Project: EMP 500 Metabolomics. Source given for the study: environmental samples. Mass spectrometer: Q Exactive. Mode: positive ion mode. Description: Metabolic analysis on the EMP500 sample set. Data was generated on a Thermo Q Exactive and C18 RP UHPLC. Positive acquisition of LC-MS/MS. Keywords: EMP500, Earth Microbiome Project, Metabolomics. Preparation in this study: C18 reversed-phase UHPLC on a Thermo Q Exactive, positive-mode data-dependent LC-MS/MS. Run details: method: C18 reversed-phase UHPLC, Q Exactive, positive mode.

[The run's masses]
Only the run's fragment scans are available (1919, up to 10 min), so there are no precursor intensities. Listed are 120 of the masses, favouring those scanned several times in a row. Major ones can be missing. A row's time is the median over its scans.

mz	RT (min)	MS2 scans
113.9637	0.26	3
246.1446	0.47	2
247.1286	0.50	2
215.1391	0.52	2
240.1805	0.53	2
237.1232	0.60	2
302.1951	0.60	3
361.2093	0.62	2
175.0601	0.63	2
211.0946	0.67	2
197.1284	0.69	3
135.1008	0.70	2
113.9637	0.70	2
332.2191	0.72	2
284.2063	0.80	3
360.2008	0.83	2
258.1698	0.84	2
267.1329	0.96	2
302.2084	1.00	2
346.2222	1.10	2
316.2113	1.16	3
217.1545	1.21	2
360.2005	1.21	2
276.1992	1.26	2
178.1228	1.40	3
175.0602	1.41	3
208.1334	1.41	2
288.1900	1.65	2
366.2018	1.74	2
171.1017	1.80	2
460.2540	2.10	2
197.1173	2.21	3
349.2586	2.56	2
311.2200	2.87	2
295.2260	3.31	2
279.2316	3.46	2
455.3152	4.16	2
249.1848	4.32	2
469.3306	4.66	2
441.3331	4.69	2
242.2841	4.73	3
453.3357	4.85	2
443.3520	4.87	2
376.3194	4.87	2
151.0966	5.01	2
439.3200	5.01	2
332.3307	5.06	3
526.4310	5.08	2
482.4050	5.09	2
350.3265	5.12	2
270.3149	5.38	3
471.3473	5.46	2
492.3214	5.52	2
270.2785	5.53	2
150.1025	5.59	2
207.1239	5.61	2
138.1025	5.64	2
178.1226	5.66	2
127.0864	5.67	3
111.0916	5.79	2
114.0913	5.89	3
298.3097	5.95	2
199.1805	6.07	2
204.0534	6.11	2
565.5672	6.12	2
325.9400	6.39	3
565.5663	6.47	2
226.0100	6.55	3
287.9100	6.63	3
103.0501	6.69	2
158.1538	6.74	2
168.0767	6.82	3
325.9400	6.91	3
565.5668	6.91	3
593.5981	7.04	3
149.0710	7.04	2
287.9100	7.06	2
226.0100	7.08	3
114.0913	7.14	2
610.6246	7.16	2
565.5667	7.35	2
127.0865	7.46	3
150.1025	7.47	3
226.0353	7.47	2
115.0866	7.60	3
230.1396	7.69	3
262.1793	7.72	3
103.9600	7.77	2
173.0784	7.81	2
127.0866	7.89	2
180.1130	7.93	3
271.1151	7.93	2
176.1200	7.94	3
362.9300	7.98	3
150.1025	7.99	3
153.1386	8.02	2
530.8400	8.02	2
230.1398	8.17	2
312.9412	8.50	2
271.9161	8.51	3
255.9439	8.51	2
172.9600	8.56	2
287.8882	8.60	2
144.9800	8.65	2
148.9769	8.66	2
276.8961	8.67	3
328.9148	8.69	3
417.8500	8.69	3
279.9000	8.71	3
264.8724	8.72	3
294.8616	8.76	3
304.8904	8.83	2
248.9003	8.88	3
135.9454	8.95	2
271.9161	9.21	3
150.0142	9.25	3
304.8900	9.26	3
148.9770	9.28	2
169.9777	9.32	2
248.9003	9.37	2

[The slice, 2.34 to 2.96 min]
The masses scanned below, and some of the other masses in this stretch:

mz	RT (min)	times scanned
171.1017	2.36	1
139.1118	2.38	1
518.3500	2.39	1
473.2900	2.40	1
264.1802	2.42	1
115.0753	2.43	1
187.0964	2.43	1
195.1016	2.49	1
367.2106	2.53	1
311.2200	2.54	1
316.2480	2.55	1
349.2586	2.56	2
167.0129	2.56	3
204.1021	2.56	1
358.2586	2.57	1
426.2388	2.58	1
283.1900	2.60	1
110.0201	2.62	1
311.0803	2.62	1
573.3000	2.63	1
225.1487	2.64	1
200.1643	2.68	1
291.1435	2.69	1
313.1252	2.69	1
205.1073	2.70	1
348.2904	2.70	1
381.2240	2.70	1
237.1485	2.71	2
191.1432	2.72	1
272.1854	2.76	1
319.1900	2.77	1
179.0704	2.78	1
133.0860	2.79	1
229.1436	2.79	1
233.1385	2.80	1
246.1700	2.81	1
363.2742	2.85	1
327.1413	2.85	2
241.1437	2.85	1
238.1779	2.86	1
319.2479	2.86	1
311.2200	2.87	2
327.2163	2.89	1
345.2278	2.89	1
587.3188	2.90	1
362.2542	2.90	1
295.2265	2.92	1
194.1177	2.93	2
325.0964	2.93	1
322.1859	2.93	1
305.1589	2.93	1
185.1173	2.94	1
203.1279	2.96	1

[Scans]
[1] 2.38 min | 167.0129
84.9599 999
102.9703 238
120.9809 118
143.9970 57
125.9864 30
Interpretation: Likely inorganic or metal-containing ion.

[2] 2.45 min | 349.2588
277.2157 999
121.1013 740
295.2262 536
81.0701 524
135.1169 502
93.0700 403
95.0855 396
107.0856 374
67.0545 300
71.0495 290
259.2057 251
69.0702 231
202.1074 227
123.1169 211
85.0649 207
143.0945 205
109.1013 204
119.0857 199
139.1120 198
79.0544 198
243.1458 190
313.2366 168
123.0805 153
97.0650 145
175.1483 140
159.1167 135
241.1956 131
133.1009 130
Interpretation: Ion C18H37O6+, likely [M+H]+ of C18H36O6; structure open. Likely class: Fatty Acyls.
Annotated peaks:
313.2366 = C18H33O4+ (2 H2O lost)
295.2262 = C18H31O3+ (3 H2O lost)
277.2157 = C18H29O2+
259.2057 = C18H27O+
175.1483 = C13H19+
159.1167 = C12H15+
139.1120 = C9H15O+
135.1169 = C10H15+
133.1009 = C10H13+
123.1169 = C9H15+
123.0805 = C8H11O+
121.1013 = C9H13+
119.0857 = C9H11+
109.1013 = C8H13+
107.0856 = C8H11+
97.0650 = C6H9O+
95.0855 = C7H11+
93.0700 = C7H9+
85.0649 = C5H9O+
81.0701 = C6H9+
79.0544 = C6H7+
71.0495 = C4H7O+
69.0702 = C5H9+
67.0545 = C5H7+
Ranked candidates for C18H36O6 [M+H]+:
9,10,12,13-Tetrahydroxyoctadecanoic acid, CCCCCC(O)C(O)CC(O)C(O)CCCCCCCC(=O)O, p=0.19
O=C(O)CCCCCCCC(O)CCC(O)C(O)CCCCCO (in silico), p=0.05
none of these, p=0.76

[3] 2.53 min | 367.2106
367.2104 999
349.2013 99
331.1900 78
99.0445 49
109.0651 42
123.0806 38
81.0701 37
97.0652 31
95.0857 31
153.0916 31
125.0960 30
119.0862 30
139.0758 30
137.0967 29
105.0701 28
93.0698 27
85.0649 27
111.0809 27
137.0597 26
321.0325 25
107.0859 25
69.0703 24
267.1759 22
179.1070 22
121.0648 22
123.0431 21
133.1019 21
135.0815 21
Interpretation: The ion is best explained as C20H31O6+.
Annotated peaks:
367.2104 = precursor
349.2013 = C20H29O5+ (H2O lost)
331.1900 = C20H27O4+ (2 H2O lost)
267.1759 = C19H23O+
179.1070 = C11H15O2+
153.0916 = C9H13O2+
139.0758 = C8H11O2+
137.0967 = C9H13O+
137.0597 = C8H9O2+
135.0815 = C9H11O+
133.1019 = C10H13+
125.0960 = C8H13O+
123.0806 = C8H11O+
121.0648 = C8H9O+
119.0862 = C9H11+
111.0809 = C7H11O+
109.0651 = C7H9O+
107.0859 = C8H11+
105.0701 = C8H9+
99.0445 = C5H7O2+
97.0652 = C6H9O+
95.0857 = C7H11+
93.0698 = C7H9+
85.0649 = C5H9O+
81.0701 = C6H9+
69.0703 = C5H9+

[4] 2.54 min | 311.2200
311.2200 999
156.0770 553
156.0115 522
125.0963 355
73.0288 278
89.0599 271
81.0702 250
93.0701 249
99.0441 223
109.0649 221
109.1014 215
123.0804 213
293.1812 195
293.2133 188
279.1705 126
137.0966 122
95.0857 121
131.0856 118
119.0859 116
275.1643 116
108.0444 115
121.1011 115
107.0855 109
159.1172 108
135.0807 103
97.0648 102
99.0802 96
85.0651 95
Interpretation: Best ion formula, uncertain: C18H31O4+. A better scan would help confirm this.
Annotated peaks:
311.2200 = precursor
159.1172 = C12H15+
137.0966 = C9H13O+
135.0807 = C9H11O+
131.0856 = C10H11+
125.0963 = C8H13O+
123.0804 = C8H11O+
121.1011 = C9H13+
119.0859 = C9H11+
109.1014 = C8H13+
109.0649 = C7H9O+
107.0855 = C8H11+
99.0802 = C6H11O+
99.0441 = C5H7O2+
97.0648 = C6H9O+
95.0857 = C7H11+
93.0701 = C7H9+
85.0651 = C5H9O+
81.0702 = C6H9+
73.0288 = C3H5O2+

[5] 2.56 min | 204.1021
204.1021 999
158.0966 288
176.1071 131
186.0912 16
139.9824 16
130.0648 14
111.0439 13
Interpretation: Composition C12H14NO2+; not identified further.
Annotated peaks:
204.1021 = precursor
186.0912 = C12H12NO+ (H2O lost)
176.1071 = C11H14NO+ (CO lost)
158.0966 = C11H12N+ (CH2O2 lost)
130.0648 = C9H8N+ (C3H6O2 lost)
111.0439 = C6H7O2+ (C6H7N lost)

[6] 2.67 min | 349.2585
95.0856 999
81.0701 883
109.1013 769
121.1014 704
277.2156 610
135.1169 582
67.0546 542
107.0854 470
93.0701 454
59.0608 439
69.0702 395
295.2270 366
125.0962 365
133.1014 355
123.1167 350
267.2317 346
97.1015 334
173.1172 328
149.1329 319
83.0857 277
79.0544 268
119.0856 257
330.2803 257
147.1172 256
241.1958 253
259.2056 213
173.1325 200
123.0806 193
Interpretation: C18H37O6+ fits the precursor's mass; [M+H]+ of C18H36O6. Structure not assigned.
Annotated peaks:
295.2270 = C18H31O3+ (3 H2O lost)
277.2156 = C18H29O2+
267.2317 = C17H31O2+
259.2056 = C18H27O+
173.1325 = C13H17+
173.1172 = C9H17O3+
149.1329 = C11H17+
147.1172 = C11H15+
135.1169 = C10H15+
133.1014 = C10H13+
125.0962 = C8H13O+
123.1167 = C9H15+
123.0806 = C8H11O+
121.1014 = C9H13+
119.0856 = C9H11+
109.1013 = C8H13+
107.0854 = C8H11+
97.1015 = C7H13+
95.0856 = C7H11+
93.0701 = C7H9+
83.0857 = C6H11+
81.0701 = C6H9+
79.0544 = C6H7+
69.0702 = C5H9+
67.0546 = C5H7+

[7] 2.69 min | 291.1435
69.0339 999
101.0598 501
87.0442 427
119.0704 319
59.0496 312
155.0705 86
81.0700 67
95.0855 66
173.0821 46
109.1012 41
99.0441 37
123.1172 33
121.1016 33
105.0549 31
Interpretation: Tentatively COC(=O)CC(C)OC(=O)CC(C)OC(=O)CC(C)O (C13H22O7, [M+H]+). Likely class: Carboxylic acids and derivatives.
Annotated peaks:
155.0705 = C8H11O3+
119.0704 = C5H11O3+
109.1012 = C8H13+
101.0598 = C5H9O2+
95.0855 = C7H11+
87.0442 = C4H7O2+
81.0700 = C6H9+
69.0339 = C4H5O+
59.0496 = C3H7O+
Ranked candidates for C13H22O7 [M+H]+:
COC(=O)CC(C)OC(=O)CC(C)OC(=O)CC(C)O, p=0.52
3-[3-(4-hydroxybutanoyloxy)pentanoyloxy]butanoic acid, CCC(CC(=O)OC(C)CC(=O)O)OC(=O)CCCO, p=0.04
none of these, p=0.44

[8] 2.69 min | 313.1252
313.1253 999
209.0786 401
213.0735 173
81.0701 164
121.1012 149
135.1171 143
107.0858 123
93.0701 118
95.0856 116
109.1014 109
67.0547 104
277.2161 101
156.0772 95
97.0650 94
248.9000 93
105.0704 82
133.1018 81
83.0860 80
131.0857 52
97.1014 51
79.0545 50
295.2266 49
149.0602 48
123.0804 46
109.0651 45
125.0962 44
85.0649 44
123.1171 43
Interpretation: Elutes with scan 7, and together they fit one molecule, C13H22O7, as [M+H]+ there and [M+Na]+ here. So this ion is probably C13H22NaO7+.
Annotated peaks:
313.1253 = precursor
213.0735 = C8H14NaO5+
209.0786 = C9H14NaO4+
149.0602 = C9H9O2+
135.1171 = C10H15+
133.1018 = C10H13+
131.0857 = C10H11+
125.0962 = C8H13O+
123.1171 = C9H15+
123.0804 = C8H11O+
121.1012 = C9H13+
109.1014 = C8H13+
109.0651 = C7H9O+
107.0858 = C8H11+
105.0704 = C8H9+
97.1014 = C7H13+
97.0650 = C6H9O+
95.0856 = C7H11+
93.0701 = C7H9+
85.0649 = C5H9O+
83.0860 = C6H11+
81.0701 = C6H9+
79.0545 = C6H7+
67.0547 = C5H7+
Ranked candidates for C13H22O7 [M+Na]+:
COC(=O)CC(C)OC(=O)CC(C)OC(=O)CC(C)O, p=0.32
none of these, p=0.68

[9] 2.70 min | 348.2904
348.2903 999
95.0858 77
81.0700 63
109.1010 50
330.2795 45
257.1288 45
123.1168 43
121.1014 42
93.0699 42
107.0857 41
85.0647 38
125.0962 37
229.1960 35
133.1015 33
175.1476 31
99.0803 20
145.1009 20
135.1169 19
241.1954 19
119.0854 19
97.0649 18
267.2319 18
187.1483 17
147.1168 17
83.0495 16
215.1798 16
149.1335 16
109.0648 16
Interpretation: Best ion formula, uncertain: C22H38NO2+.
Annotated peaks:
348.2903 = precursor
330.2795 = C22H36NO+ (H2O lost)
267.2319 = C17H31O2+ (C5H7N lost)
229.1960 = C17H25+
215.1798 = C16H23+
187.1483 = C14H19+
175.1476 = C13H19+
149.1335 = C11H17+
147.1168 = C11H15+
145.1009 = C11H13+
135.1169 = C10H15+
133.1015 = C10H13+
125.0962 = C8H13O+
123.1168 = C9H15+
121.1014 = C9H13+
119.0854 = C9H11+
109.1010 = C8H13+
109.0648 = C7H9O+
107.0857 = C8H11+
99.0803 = C6H11O+
97.0649 = C6H9O+
95.0858 = C7H11+
93.0699 = C7H9+
85.0647 = C5H9O+
83.0495 = C5H7O+
81.0700 = C6H9+

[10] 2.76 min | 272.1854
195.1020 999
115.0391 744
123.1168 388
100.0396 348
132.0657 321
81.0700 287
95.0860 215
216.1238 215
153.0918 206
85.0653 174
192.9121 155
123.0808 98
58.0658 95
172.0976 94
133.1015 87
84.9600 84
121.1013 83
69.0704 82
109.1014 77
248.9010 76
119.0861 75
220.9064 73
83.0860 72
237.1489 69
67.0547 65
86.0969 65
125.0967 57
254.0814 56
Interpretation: Composition C14H26NO4+; not identified further.
Annotated peaks:
237.1489 = C14H21O3+ (H2O + NH3 lost)
216.1238 = C10H18NO4+ (C4H8 lost)
195.1020 = C11H15O3+
172.0976 = C8H14NO3+
153.0918 = C9H13O2+
133.1015 = C10H13+
125.0967 = C8H13O+
123.1168 = C9H15+
123.0808 = C8H11O+
121.1013 = C9H13+
119.0861 = C9H11+
115.0391 = C5H7O3+
109.1014 = C8H13+
95.0860 = C7H11+
85.0653 = C5H9O+
83.0860 = C6H11+
81.0700 = C6H9+
69.0704 = C5H9+
67.0547 = C5H7+

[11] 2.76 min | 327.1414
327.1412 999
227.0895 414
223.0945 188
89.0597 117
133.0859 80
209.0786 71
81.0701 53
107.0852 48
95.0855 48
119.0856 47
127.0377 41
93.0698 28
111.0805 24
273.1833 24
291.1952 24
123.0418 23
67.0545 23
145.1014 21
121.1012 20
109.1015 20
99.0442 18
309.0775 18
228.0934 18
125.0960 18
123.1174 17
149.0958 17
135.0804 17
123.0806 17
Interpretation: Ion C14H24NaO7+, likely [M+Na]+ of C14H24O7; structure open.
Annotated peaks:
327.1412 = precursor
227.0895 = C9H16NaO5+
223.0945 = C10H16NaO4+
209.0786 = C9H14NaO4+
149.0958 = C10H13O+
145.1014 = C11H13+
135.0804 = C9H11O+
133.0859 = C6H13O3+
127.0377 = C4H8NaO3+
125.0960 = C8H13O+
123.1174 = C9H15+
123.0806 = C8H11O+
123.0418 = C5H8NaO2+
121.1012 = C9H13+
119.0856 = C9H11+
111.0805 = C7H11O+
109.1015 = C8H13+
107.0852 = C8H11+
99.0442 = C5H7O2+
95.0855 = C7H11+
93.0698 = C7H9+
89.0597 = C4H9O2+
81.0701 = C6H9+
67.0545 = C5H7+

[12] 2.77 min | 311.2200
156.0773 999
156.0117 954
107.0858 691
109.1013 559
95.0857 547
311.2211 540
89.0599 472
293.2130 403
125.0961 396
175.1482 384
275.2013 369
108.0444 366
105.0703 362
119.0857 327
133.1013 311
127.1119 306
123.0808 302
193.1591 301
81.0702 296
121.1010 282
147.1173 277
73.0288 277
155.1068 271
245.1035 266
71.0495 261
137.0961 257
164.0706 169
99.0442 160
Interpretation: Composition C18H31O4+; not identified further.
Annotated peaks:
311.2211 = precursor
293.2130 = C18H29O3+ (H2O lost)
275.2013 = C18H27O2+ (2 H2O lost)
193.1591 = C13H21O+
175.1482 = C13H19+
155.1068 = C9H15O2+
147.1173 = C11H15+
137.0961 = C9H13O+
133.1013 = C10H13+
127.1119 = C8H15O+
125.0961 = C8H13O+
123.0808 = C8H11O+
121.1010 = C9H13+
119.0857 = C9H11+
109.1013 = C8H13+
107.0858 = C8H11+
105.0703 = C8H9+
99.0442 = C5H7O2+
95.0857 = C7H11+
81.0702 = C6H9+
73.0288 = C3H5O2+
71.0495 = C4H7O+

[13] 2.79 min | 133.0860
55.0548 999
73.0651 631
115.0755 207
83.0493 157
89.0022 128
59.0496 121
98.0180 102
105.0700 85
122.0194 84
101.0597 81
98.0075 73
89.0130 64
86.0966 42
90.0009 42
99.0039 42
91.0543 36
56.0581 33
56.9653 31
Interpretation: Composition C6H13O3+; not identified further. Possibly formed in the source.
Annotated peaks:
115.0755 = C6H11O2+ (H2O lost)
101.0597 = C5H9O2+ (CH4O lost)
83.0493 = C5H7O+
73.0651 = C4H9O+ (C2H4O2 lost)
59.0496 = C3H7O+ (C3H6O2 lost)
55.0548 = C4H7+ (C2H6O3 lost)

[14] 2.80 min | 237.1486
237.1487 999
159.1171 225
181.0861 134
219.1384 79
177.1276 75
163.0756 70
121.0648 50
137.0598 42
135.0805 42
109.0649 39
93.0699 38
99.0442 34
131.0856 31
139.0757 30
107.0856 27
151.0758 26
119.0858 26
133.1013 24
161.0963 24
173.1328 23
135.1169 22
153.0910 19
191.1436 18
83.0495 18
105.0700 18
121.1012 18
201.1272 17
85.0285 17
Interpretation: Composition C14H21O3+; not identified further.
Annotated peaks:
237.1487 = precursor
219.1384 = C14H19O2+ (H2O lost)
201.1272 = C14H17O+ (2 H2O lost)
191.1436 = C13H19O+ (CH2O2 lost)
181.0861 = C10H13O3+ (C4H8 lost)
177.1276 = C12H17O+ (C2H4O2 lost)
173.1328 = C13H17+ (CH2O2 + H2O lost)
163.0756 = C10H11O2+ (C4H10O lost)
161.0963 = C11H13O+ (C3H8O2 lost)
159.1171 = C12H15+ (C2H6O3 lost)
153.0910 = C9H13O2+ (C5H8O lost)
151.0758 = C9H11O2+ (C5H10O lost)
139.0757 = C8H11O2+ (C6H10O lost)
137.0598 = C8H9O2+
135.1169 = C10H15+
135.0805 = C9H11O+
133.1013 = C10H13+
131.0856 = C10H11+
121.1012 = C9H13+
121.0648 = C8H9O+
119.0858 = C9H11+
109.0649 = C7H9O+
107.0856 = C8H11+
105.0700 = C8H9+
99.0442 = C5H7O2+
93.0699 = C7H9+
85.0285 = C4H5O2+
83.0495 = C5H7O+

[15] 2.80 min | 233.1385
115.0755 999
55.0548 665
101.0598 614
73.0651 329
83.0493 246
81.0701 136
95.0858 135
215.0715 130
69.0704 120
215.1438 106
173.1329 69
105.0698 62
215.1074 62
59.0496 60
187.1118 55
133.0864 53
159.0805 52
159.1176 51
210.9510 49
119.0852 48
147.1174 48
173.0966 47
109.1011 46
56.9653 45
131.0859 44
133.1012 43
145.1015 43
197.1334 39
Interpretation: Ion C11H21O5+, likely [M+H]+ of C11H20O5; structure open.
Annotated peaks:
133.1012 = C10H13+
133.0864 = C6H13O3+
131.0859 = C10H11+
119.0852 = C9H11+
115.0755 = C6H11O2+
109.1011 = C8H13+
105.0698 = C8H9+
101.0598 = C5H9O2+
95.0858 = C7H11+
83.0493 = C5H7O+
81.0701 = C6H9+
73.0651 = C4H9O+
69.0704 = C5H9+
59.0496 = C3H7O+
55.0548 = C4H7+

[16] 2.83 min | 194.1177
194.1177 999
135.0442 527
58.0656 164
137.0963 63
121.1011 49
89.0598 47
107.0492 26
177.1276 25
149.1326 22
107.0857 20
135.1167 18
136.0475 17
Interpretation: Composition C11H16NO2+; not identified further.
Annotated peaks:
194.1177 = precursor
137.0963 = C9H13O+ (C2H3NO lost)
135.0442 = C8H7O2+ (C3H9N lost)
121.1011 = C9H13+ (C2H3NO2 lost)
107.0492 = C7H7O+ (C4H9NO lost)
58.0656 = C3H8N+

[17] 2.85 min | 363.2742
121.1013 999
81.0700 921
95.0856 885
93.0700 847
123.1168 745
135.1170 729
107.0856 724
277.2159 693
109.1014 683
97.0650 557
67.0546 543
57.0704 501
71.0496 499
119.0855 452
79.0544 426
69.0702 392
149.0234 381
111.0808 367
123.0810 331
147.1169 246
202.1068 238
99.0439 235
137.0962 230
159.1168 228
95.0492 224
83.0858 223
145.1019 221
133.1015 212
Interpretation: Ion C19H39O6+, likely [M+H]+ of C19H38O6; structure open. Likely class: Fatty Acyls.
Annotated peaks:
277.2159 = C18H29O2+
159.1168 = C12H15+
147.1169 = C11H15+
145.1019 = C11H13+
137.0962 = C9H13O+
135.1170 = C10H15+
133.1015 = C10H13+
123.1168 = C9H15+
123.0810 = C8H11O+
121.1013 = C9H13+
119.0855 = C9H11+
111.0808 = C7H11O+
109.1014 = C8H13+
107.0856 = C8H11+
99.0439 = C5H7O2+
97.0650 = C6H9O+
95.0856 = C7H11+
95.0492 = C6H7O+
93.0700 = C7H9+
83.0858 = C6H11+
81.0700 = C6H9+
79.0544 = C6H7+
71.0496 = C4H7O+
69.0702 = C5H9+
67.0546 = C5H7+
57.0704 = C4H9+

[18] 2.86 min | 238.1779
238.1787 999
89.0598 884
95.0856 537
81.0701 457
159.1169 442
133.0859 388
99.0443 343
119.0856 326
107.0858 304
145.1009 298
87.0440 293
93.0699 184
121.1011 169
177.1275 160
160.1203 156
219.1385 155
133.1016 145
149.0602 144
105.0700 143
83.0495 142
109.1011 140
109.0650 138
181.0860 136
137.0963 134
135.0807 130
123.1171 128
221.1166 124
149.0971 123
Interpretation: Composition C12H25NNaO2+; not identified further. Another ion of the same compound would help confirm this.
Annotated peaks:
238.1787 = precursor
137.0963 = C9H13O+
133.1016 = C10H13+
123.1171 = C9H15+
121.1011 = C9H13+
119.0856 = C9H11+
109.1011 = C8H13+
109.0650 = C7H9O+
107.0858 = C8H11+
105.0700 = C8H9+
99.0443 = C5H7O2+
95.0856 = C7H11+
93.0699 = C7H9+
87.0440 = C4H7O2+
83.0495 = C5H7O+
81.0701 = C6H9+

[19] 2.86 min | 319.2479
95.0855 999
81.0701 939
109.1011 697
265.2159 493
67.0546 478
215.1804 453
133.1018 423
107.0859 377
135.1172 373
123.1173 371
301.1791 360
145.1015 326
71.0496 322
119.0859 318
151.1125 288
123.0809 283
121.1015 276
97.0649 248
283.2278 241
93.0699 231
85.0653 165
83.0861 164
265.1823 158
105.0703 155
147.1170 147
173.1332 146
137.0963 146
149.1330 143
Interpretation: Ion C17H35O5+, likely [M+H]+ of C17H34O5; structure open. Likely class: Fatty Acyls.
Annotated peaks:
283.2278 = C17H31O3+ (2 H2O lost)
265.2159 = C17H29O2+ (3 H2O lost)
215.1804 = C16H23+
173.1332 = C13H17+
151.1125 = C10H15O+
149.1330 = C11H17+
147.1170 = C11H15+
145.1015 = C11H13+
137.0963 = C9H13O+
135.1172 = C10H15+
133.1018 = C10H13+
123.1173 = C9H15+
123.0809 = C8H11O+
121.1015 = C9H13+
119.0859 = C9H11+
109.1011 = C8H13+
107.0859 = C8H11+
105.0703 = C8H9+
97.0649 = C6H9O+
95.0855 = C7H11+
93.0699 = C7H9+
85.0653 = C5H9O+
83.0861 = C6H11+
81.0701 = C6H9+
71.0496 = C4H7O+
67.0546 = C5H7+

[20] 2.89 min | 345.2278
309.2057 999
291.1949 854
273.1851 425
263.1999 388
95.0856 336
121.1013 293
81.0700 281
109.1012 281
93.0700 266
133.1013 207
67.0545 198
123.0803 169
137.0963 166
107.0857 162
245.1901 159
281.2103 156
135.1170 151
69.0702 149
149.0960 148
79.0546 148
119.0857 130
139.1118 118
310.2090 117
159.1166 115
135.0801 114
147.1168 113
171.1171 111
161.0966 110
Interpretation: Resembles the [M+H-H2O]+ spectrum of FA 18:2;O3 (m/z 311.2217); the precursor differs by +H2O2. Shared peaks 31, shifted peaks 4. Ion formula C18H33O6+. The formula is firmer than the structure.
Annotated peaks:
309.2057 = C18H29O4+ (2 H2O lost)
291.1949 = C18H27O3+ (3 H2O lost)
273.1851 = C18H25O2+
263.1999 = C17H27O2+
171.1171 = C13H15+
159.1166 = C12H15+
149.0960 = C10H13O+
147.1168 = C11H15+
137.0963 = C9H13O+
135.1170 = C10H15+
135.0801 = C9H11O+
133.1013 = C10H13+
123.0803 = C8H11O+
121.1013 = C9H13+
119.0857 = C9H11+
109.1012 = C8H13+
107.0857 = C8H11+
95.0856 = C7H11+
93.0700 = C7H9+
81.0700 = C6H9+
79.0546 = C6H7+
69.0702 = C5H9+
67.0545 = C5H7+

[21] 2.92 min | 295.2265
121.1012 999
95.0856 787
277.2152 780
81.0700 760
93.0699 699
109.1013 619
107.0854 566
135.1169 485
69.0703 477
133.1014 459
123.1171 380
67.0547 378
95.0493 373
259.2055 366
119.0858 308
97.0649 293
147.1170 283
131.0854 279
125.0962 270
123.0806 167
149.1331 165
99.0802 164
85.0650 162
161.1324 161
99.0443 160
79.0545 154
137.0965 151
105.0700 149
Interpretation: Composition C18H31O3+; not identified further.
Annotated peaks:
277.2152 = C18H29O2+ (H2O lost)
259.2055 = C18H27O+ (2 H2O lost)
161.1324 = C12H17+
149.1331 = C11H17+
147.1170 = C11H15+
137.0965 = C9H13O+
135.1169 = C10H15+
133.1014 = C10H13+
131.0854 = C10H11+
125.0962 = C8H13O+
123.1171 = C9H15+
123.0806 = C8H11O+
121.1012 = C9H13+
119.0858 = C9H11+
109.1013 = C8H13+
107.0854 = C8H11+
105.0700 = C8H9+
99.0802 = C6H11O+
99.0443 = C5H7O2+
97.0649 = C6H9O+
95.0856 = C7H11+
95.0493 = C6H7O+
93.0699 = C7H9+
85.0650 = C5H9O+
81.0700 = C6H9+
79.0545 = C6H7+
69.0703 = C5H9+
67.0547 = C5H7+

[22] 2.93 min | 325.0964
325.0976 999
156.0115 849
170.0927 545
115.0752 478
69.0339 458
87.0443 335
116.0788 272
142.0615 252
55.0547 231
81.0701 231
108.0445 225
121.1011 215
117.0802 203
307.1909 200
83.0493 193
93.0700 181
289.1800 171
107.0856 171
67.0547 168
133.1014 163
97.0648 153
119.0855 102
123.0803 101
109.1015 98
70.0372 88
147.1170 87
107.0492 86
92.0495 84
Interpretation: Best ion formula, uncertain: C13H17N4O4S+. Likely class: Benzene and substituted derivatives.
Annotated peaks:
325.0976 = precursor
170.0927 = C7H12N3O2+
156.0115 = C6H6NO2S+
147.1170 = C11H15+
142.0615 = C5H8N3O2+
133.1014 = C10H13+
123.0803 = C8H11O+
121.1011 = C9H13+
119.0855 = C9H11+
115.0752 = C6H11O2+
109.1015 = C8H13+
108.0445 = C6H6NO+
107.0856 = C8H11+
107.0492 = C7H7O+
97.0648 = C6H9O+
93.0700 = C7H9+
92.0495 = C6H6N+
87.0443 = C4H7O2+
83.0493 = C5H7O+
81.0701 = C6H9+
69.0339 = C4H5O+
67.0547 = C5H7+
55.0547 = C4H7+

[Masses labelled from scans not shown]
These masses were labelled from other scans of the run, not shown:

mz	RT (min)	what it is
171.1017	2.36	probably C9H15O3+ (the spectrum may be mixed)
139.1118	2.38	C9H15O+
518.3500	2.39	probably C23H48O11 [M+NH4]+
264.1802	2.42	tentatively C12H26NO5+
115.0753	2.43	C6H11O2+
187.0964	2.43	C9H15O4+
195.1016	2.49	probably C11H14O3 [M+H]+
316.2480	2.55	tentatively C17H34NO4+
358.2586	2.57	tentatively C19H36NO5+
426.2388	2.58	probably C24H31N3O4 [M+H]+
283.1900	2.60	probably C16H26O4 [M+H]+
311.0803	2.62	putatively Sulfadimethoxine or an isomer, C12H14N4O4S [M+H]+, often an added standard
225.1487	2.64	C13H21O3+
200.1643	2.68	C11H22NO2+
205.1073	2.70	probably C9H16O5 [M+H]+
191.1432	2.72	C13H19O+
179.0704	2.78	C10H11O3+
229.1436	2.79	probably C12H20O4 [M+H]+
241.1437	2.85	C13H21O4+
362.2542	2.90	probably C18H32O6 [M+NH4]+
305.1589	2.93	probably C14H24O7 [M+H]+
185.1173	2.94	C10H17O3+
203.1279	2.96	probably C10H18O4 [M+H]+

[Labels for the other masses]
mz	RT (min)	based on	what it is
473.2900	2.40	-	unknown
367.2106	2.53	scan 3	C20H31O6+
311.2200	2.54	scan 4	tentatively C18H31O4+
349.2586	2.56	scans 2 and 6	probably C18H36O6 [M+H]+
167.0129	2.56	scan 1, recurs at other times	probably an inorganic or metal-containing ion (perhaps background, or a peak's tail)
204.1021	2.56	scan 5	C12H14NO2+
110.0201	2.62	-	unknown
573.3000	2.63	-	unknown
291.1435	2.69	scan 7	tentatively COC(=O)CC(C)OC(=O)CC(C)OC(=O)CC(C)O, C13H22O7 [M+H]+
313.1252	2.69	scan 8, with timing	probably [M+Na]+ of the molecule that gives 291.1435 (tentatively COC(=O)CC(C)OC(=O)CC(C)OC(=O)CC(C)O)
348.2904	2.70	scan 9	tentatively C22H38NO2+
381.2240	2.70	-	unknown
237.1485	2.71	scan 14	C14H21O3+
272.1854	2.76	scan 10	C14H26NO4+
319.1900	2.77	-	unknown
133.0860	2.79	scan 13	C6H13O3+
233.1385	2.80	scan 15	probably C11H20O5 [M+H]+
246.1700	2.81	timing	probably [M+NH4]+ of the molecule that gives 229.1436 (C12H20O4)
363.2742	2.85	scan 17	probably C19H38O6 [M+H]+
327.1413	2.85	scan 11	probably C14H24O7 [M+Na]+
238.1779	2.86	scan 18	probably C12H25NNaO2+
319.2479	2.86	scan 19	probably C17H34O5 [M+H]+
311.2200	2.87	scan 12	C18H31O4+
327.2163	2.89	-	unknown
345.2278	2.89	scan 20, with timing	probably [M+H]+ of the molecule that gives 362.2542 (C18H32O6)
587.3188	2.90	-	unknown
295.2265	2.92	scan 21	C18H31O3+
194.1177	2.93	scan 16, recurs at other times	C11H16NO2+ (perhaps background, or a peak's tail)
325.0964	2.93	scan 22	tentatively C13H17N4O4S+
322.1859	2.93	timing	probably [M+NH4]+ of the molecule that gives 327.1413 (C14H24O7)

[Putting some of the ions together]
- At 2.69 min, 2 masses probably come from one molecule, tentatively COC(=O)CC(C)OC(=O)CC(C)OC(=O)CC(C)O (C13H22O7): 291.1435 [M+H]+ and 313.1252 [M+Na]+.
- At 2.79 min, 2 masses probably come from one molecule, C12H20O4: 229.1436 [M+H]+ and 246.1700 [M+NH4]+.
- At 2.85 min, 2 masses probably come from one molecule, C14H24O7: 327.1413 [M+Na]+ and 322.1859 [M+NH4]+.
- At 2.90 min, 2 masses probably come from one molecule, C18H32O6: 362.2542 [M+NH4]+ and 345.2278 [M+H]+.